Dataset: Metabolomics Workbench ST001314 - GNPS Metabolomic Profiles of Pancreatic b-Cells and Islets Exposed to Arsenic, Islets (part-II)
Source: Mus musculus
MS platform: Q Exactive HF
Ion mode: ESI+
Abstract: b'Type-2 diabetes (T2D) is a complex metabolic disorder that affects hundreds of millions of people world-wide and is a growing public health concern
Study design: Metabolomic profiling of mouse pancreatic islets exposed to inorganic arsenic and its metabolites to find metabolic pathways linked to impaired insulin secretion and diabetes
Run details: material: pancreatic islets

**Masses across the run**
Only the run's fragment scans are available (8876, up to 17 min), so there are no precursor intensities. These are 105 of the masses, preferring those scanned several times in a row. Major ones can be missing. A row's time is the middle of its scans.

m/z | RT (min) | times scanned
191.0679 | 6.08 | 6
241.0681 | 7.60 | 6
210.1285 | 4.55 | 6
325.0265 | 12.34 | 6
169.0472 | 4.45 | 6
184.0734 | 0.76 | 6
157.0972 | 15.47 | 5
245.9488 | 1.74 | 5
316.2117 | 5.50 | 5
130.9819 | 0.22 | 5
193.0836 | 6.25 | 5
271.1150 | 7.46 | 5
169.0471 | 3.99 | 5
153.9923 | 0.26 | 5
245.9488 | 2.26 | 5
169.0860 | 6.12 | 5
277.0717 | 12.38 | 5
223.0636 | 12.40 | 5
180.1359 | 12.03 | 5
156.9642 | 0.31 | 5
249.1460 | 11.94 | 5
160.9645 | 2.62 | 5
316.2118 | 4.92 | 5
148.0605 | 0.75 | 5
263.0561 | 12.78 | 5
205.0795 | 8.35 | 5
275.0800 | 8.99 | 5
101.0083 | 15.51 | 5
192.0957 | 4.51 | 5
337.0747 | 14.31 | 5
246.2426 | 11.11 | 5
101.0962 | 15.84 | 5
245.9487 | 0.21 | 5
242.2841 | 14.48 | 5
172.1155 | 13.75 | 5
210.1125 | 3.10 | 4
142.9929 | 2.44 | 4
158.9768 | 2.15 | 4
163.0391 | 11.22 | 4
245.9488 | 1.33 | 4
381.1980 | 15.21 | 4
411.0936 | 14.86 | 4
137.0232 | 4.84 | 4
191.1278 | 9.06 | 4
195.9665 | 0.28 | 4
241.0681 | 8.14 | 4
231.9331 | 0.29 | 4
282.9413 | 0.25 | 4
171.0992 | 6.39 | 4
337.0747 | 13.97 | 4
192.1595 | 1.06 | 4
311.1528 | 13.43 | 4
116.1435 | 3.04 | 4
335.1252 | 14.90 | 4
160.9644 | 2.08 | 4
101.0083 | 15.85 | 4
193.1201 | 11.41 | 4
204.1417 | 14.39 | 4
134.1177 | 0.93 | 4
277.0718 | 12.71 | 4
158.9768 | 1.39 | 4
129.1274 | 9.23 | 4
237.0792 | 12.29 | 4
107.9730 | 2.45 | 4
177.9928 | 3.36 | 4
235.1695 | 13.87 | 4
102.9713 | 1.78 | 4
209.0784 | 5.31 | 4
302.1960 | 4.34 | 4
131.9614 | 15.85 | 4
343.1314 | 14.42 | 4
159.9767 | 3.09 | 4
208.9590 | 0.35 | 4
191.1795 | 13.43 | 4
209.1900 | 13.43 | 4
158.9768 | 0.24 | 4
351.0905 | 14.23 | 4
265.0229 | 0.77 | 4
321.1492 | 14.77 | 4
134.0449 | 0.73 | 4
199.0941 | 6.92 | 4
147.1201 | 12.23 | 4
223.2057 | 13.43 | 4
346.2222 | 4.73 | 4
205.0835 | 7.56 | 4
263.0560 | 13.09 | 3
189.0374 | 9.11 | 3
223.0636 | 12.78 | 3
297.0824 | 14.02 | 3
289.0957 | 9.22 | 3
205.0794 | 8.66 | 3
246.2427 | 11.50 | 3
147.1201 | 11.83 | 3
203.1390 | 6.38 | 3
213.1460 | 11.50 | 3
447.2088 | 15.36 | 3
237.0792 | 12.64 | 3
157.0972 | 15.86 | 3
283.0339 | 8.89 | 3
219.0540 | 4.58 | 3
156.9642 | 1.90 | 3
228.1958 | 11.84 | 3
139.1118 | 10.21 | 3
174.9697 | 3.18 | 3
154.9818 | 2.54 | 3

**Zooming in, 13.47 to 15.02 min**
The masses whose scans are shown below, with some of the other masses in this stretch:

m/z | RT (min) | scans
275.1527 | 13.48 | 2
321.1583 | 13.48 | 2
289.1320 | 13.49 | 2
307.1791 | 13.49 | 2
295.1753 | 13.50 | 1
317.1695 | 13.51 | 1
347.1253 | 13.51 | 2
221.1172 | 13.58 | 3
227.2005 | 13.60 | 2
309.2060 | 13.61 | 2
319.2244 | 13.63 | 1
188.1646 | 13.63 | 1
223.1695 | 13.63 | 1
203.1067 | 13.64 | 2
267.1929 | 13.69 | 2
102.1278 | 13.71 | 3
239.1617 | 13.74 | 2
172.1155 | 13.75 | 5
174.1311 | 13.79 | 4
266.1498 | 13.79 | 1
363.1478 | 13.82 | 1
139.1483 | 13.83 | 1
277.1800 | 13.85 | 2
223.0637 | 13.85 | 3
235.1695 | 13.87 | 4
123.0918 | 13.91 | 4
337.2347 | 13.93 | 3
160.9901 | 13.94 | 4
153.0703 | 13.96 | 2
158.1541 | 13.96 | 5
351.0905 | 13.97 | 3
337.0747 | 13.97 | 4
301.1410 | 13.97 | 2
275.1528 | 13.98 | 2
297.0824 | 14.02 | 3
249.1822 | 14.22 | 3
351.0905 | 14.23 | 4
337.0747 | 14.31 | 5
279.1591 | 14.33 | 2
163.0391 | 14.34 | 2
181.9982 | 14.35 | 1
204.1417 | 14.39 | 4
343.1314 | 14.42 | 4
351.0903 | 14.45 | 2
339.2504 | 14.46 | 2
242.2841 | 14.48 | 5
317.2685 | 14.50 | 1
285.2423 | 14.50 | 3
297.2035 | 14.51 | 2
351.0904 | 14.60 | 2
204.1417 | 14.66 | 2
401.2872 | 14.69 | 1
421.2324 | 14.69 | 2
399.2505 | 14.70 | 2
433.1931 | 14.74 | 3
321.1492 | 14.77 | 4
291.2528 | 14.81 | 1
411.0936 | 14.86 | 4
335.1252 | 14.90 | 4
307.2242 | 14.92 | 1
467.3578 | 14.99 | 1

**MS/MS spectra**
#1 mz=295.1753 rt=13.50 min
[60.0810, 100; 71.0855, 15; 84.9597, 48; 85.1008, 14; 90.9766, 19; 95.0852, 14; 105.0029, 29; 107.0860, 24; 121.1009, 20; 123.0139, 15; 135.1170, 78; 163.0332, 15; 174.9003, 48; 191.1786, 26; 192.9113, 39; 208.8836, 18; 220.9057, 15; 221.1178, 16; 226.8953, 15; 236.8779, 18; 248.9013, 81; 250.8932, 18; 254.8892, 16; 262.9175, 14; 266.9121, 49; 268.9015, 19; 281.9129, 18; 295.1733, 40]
No annotation.

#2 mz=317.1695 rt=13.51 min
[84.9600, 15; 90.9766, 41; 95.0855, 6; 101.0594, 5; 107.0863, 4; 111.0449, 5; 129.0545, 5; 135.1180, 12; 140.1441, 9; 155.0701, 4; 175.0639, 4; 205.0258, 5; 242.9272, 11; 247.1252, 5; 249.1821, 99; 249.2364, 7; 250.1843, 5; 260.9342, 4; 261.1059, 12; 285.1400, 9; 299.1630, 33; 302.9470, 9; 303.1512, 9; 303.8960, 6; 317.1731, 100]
Neutral losses: C4H8 to 261.1059.

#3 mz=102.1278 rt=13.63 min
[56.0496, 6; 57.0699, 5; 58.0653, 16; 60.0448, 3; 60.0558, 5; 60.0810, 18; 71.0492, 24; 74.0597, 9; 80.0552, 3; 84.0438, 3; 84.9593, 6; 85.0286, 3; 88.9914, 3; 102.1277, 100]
Composition C6H16N+; not identified further.

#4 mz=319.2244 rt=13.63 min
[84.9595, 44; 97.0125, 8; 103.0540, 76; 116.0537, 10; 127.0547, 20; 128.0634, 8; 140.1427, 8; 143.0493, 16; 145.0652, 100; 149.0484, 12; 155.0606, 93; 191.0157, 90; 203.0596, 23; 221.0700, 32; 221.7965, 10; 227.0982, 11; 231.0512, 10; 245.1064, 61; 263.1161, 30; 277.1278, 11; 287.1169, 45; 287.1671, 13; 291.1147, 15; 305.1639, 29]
Unassigned.

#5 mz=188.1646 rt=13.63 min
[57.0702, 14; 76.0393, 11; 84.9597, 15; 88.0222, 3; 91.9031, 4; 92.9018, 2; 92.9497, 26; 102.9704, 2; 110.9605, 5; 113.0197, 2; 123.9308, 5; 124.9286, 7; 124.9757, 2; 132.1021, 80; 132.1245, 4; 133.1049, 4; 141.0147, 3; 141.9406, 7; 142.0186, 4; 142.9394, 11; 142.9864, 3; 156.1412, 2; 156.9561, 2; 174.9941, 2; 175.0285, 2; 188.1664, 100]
Neutral losses: C4H8 to 132.1021.

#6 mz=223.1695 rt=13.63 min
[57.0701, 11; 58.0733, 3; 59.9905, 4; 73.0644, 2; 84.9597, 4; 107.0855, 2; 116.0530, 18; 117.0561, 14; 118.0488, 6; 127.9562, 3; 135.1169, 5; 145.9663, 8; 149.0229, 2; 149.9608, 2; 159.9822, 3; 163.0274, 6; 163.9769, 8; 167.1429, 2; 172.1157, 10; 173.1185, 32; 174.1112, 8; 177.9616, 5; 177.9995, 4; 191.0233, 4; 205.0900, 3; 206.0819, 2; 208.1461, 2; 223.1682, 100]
Unassigned.

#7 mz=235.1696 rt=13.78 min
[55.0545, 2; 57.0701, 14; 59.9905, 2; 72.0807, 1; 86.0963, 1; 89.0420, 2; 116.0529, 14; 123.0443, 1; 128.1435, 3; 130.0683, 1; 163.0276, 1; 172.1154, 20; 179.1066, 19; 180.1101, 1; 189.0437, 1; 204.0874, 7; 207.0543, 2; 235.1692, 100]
Composition C15H23O2+; not identified further. Possibly formed in the source.

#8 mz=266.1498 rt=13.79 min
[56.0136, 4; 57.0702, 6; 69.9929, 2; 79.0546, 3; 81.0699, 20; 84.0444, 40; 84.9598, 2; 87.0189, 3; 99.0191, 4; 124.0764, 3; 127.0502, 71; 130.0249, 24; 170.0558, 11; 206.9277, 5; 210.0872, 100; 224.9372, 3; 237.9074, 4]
Ion C13H20N3O3+, likely [M+H]+ of C13H19N3O3; structure open. Confidence 0.77.
Structure candidates for C13H19N3O3 [M+H]+, most likely first:
C=CCn1c(=O)n(CC=C)c(=O)n(C(C)(C)C)c1=O (in silico) (10%)
1-butyl-3,5-bis(prop-2-enyl)-1,3,5-triazinane-2,4,6-trione, C=CCn1c(=O)n(CC=C)c(=O)n(CCCC)c1=O (4%)
something else (86%)
Peaks:
m/z 210.0872 C9H12N3O3+ (loss of C4H8)
m/z 170.0558 C6H8N3O3+ (loss of C7H12)
m/z 130.0249 C3H4N3O3+
m/z 127.0502 C5H7N2O2+
m/z 99.0191 C3H3N2O2+
m/z 84.0444 C4H6NO+
m/z 81.0699 C6H9+
m/z 57.0702 C4H9+

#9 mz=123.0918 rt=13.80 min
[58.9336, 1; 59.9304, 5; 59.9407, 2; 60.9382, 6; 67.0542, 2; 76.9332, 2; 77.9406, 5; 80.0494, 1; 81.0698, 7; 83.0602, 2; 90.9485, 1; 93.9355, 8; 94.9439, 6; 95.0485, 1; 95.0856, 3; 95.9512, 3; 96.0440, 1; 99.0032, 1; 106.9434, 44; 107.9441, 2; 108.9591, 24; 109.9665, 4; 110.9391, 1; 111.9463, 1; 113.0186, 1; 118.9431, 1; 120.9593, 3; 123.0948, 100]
No confident match or formula.

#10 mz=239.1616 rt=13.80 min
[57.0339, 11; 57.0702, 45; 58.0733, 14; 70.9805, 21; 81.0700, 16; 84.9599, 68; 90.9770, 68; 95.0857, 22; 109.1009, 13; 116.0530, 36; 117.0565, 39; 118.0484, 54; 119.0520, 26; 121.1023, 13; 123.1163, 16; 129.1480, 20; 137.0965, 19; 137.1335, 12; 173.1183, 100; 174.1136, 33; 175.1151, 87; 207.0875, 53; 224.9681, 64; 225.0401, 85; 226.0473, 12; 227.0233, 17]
No annotation.

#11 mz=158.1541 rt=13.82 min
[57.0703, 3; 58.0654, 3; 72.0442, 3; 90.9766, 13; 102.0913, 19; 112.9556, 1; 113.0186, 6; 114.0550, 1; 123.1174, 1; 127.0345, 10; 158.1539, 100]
Tentative composition C9H20NO+. Confidence 0.67.
Peaks:
m/z 158.1539 C9H20NO+ precursor
m/z 123.1174 C9H15+ (loss of H2O + NH3)
m/z 102.0913 C5H12NO+ (loss of C4H8)
m/z 72.0442 C3H6NO+ (loss of C6H14)
m/z 58.0654 C3H8N+
m/z 57.0703 C4H9+

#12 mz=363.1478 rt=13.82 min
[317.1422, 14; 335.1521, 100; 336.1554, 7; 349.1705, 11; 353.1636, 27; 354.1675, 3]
Neutral losses: CO to 335.1521, CH2O2 to 317.1422. Formula candidates: C16H27O7S+, score 0.23.

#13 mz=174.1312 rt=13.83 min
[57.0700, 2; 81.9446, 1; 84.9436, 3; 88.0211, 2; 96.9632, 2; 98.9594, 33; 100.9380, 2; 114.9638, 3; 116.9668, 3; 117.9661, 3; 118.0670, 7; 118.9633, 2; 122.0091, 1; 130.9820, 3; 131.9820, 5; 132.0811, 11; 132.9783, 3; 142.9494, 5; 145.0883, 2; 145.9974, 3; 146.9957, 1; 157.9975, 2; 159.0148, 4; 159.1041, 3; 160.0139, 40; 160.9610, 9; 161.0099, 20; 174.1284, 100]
No annotation.

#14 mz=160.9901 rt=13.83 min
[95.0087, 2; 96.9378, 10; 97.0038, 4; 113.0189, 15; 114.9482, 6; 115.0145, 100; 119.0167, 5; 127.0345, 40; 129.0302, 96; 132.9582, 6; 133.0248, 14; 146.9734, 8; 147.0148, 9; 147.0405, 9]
Probably not a sample metabolite as such: magnesium adduct ion, MgC7H5OS+. Confidence 0.63.

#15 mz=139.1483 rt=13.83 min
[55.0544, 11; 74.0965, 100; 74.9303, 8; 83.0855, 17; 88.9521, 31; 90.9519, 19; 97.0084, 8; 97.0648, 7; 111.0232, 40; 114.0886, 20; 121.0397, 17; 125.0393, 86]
Tentative composition C10H19+. This spectrum alone may not be enough to confirm it.

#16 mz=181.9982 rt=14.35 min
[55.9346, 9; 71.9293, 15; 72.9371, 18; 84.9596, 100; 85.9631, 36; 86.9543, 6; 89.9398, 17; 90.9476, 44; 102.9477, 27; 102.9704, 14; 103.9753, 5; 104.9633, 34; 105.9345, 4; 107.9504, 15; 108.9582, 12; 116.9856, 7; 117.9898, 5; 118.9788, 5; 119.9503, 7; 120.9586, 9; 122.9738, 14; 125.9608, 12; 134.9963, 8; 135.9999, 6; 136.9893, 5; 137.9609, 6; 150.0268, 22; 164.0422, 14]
Reads as inorganic or metal-containing ion. Confidence 0.80.

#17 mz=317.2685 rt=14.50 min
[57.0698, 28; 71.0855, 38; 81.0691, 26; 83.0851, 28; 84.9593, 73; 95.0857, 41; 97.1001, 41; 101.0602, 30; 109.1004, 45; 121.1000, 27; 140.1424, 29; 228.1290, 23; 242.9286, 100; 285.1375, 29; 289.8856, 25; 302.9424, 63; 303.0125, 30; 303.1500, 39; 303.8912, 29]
Ion C18H37O4+, likely [M+H]+ of C18H36O4; structure open.

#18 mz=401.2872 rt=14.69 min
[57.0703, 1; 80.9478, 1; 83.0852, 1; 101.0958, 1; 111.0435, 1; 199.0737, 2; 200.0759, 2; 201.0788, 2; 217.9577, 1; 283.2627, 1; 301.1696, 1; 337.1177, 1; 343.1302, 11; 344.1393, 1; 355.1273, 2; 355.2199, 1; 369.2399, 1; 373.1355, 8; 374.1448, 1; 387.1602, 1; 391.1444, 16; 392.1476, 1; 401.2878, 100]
Unassigned.

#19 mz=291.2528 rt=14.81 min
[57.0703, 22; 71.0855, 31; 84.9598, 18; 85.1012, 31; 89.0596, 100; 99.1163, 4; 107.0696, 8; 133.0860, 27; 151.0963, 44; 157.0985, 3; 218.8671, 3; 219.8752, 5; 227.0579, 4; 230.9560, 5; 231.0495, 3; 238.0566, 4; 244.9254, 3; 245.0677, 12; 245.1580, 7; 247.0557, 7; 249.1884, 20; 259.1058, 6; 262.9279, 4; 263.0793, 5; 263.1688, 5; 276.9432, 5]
[M+H]+ of C16H34O4; a weak lead is 2-[2-(2-decoxyethoxy)ethoxy]ethanol, CCCCCCCCCCOCCOCCOCCO or something close to it. Confidence 0.69. Class: Organooxygen compounds.
Peaks:
m/z 151.0963 C6H15O4+
m/z 107.0696 C4H11O3+
m/z 85.1012 C6H13+
m/z 71.0855 C5H11+
m/z 57.0703 C4H9+

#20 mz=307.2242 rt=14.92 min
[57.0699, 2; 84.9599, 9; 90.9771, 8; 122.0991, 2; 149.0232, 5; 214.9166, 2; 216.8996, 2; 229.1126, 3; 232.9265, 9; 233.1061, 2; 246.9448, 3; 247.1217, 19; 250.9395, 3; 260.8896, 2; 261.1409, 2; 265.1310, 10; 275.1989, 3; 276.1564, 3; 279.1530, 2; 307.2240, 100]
Neutral losses: CH4O to 275.1989.

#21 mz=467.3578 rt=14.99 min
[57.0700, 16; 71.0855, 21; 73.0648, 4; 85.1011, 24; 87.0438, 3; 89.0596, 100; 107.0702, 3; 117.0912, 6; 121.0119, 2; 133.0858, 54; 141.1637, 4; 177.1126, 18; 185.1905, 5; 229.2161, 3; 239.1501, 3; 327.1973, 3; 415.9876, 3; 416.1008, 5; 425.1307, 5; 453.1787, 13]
[M+H]+ of C24H50O8; a weak lead is CCCCCCCCCCOCCOCCOCCOCCOCCOCCOCCO or something close to it. Confidence 0.54. Class: Organooxygen compounds.
Peaks:
m/z 185.1905 C12H25O+
m/z 177.1126 C8H17O4+
m/z 141.1637 C10H21+
m/z 133.0858 C6H13O3+
m/z 117.0912 C6H13O2+
m/z 89.0596 C4H9O2+
m/z 85.1011 C6H13+
m/z 71.0855 C5H11+
m/z 57.0700 C4H9+

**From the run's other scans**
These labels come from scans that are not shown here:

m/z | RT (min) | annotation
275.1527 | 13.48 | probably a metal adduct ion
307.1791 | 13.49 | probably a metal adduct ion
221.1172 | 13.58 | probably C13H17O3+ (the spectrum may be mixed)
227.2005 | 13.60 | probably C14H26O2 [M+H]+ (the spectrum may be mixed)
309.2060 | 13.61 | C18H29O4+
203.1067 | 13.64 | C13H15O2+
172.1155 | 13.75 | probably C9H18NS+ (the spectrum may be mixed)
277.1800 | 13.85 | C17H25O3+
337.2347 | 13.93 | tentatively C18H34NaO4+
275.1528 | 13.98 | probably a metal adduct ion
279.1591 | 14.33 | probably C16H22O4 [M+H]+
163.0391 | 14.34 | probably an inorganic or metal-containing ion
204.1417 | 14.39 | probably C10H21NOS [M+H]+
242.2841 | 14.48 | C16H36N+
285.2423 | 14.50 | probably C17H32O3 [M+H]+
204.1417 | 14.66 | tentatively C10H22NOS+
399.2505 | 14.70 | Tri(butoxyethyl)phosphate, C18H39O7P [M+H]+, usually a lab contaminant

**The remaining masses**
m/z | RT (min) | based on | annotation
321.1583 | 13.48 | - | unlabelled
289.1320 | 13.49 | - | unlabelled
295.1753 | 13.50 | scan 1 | unlabelled
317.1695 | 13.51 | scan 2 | unlabelled
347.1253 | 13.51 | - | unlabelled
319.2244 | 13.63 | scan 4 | unlabelled
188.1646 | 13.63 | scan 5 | unlabelled
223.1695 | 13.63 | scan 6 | unlabelled
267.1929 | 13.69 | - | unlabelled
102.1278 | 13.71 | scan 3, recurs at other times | probably C6H16N+ (perhaps background, or a peak's tail)
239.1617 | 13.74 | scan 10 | unlabelled
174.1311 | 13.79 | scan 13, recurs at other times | unlabelled (perhaps background, or a peak's tail)
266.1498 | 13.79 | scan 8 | probably C13H19N3O3 [M+H]+
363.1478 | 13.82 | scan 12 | unlabelled
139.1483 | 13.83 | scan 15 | tentatively C10H19+
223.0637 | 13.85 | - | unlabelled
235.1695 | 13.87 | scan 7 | probably C15H23O2+
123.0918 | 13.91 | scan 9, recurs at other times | unlabelled (perhaps background, or a peak's tail)
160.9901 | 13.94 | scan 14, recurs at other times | probably a magnesium adduct ion (perhaps background, or a peak's tail)
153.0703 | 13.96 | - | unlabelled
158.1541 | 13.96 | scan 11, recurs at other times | tentatively C9H20NO+ (perhaps background, or a peak's tail)
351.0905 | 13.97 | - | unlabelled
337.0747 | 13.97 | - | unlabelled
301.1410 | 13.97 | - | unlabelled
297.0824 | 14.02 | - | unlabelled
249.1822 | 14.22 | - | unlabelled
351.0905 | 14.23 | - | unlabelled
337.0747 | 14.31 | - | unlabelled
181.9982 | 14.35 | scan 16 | probably an inorganic or metal-containing ion
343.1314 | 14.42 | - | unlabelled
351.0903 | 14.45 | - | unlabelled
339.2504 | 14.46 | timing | probably [M+Na]+ of the molecule that gives 317.2685 (C18H36O4)
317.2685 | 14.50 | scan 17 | probably C18H36O4 [M+H]+
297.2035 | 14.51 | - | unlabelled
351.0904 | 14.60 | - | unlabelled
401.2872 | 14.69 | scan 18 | unlabelled
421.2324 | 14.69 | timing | probably [M+Na]+ of the molecule that gives 399.2505 (Tri(butoxyethyl)phosphate), usually a lab contaminant
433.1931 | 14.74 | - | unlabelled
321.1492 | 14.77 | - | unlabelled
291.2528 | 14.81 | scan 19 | tentatively 2-[2-(2-decoxyethoxy)ethoxy]ethanol or an isomer, C16H34O4 [M+H]+, usually a lab contaminant
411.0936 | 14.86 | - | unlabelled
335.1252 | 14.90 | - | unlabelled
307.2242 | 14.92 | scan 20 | unlabelled
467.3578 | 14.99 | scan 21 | tentatively CCCCCCCCCCOCCOCCOCCOCCOCCOCCOCCO or an isomer, C24H50O8 [M+H]+, usually a lab contaminant

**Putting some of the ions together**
- At 14.50 min, 2 masses probably come from one molecule, C18H36O4: 317.2685 [M+H]+ and 339.2504 [M+Na]+.
- At 14.70 min, 2 masses probably come from one molecule, Tri(butoxyethyl)phosphate (C18H39O7P), usually a lab contaminant: 399.2505 [M+H]+ and 421.2324 [M+Na]+.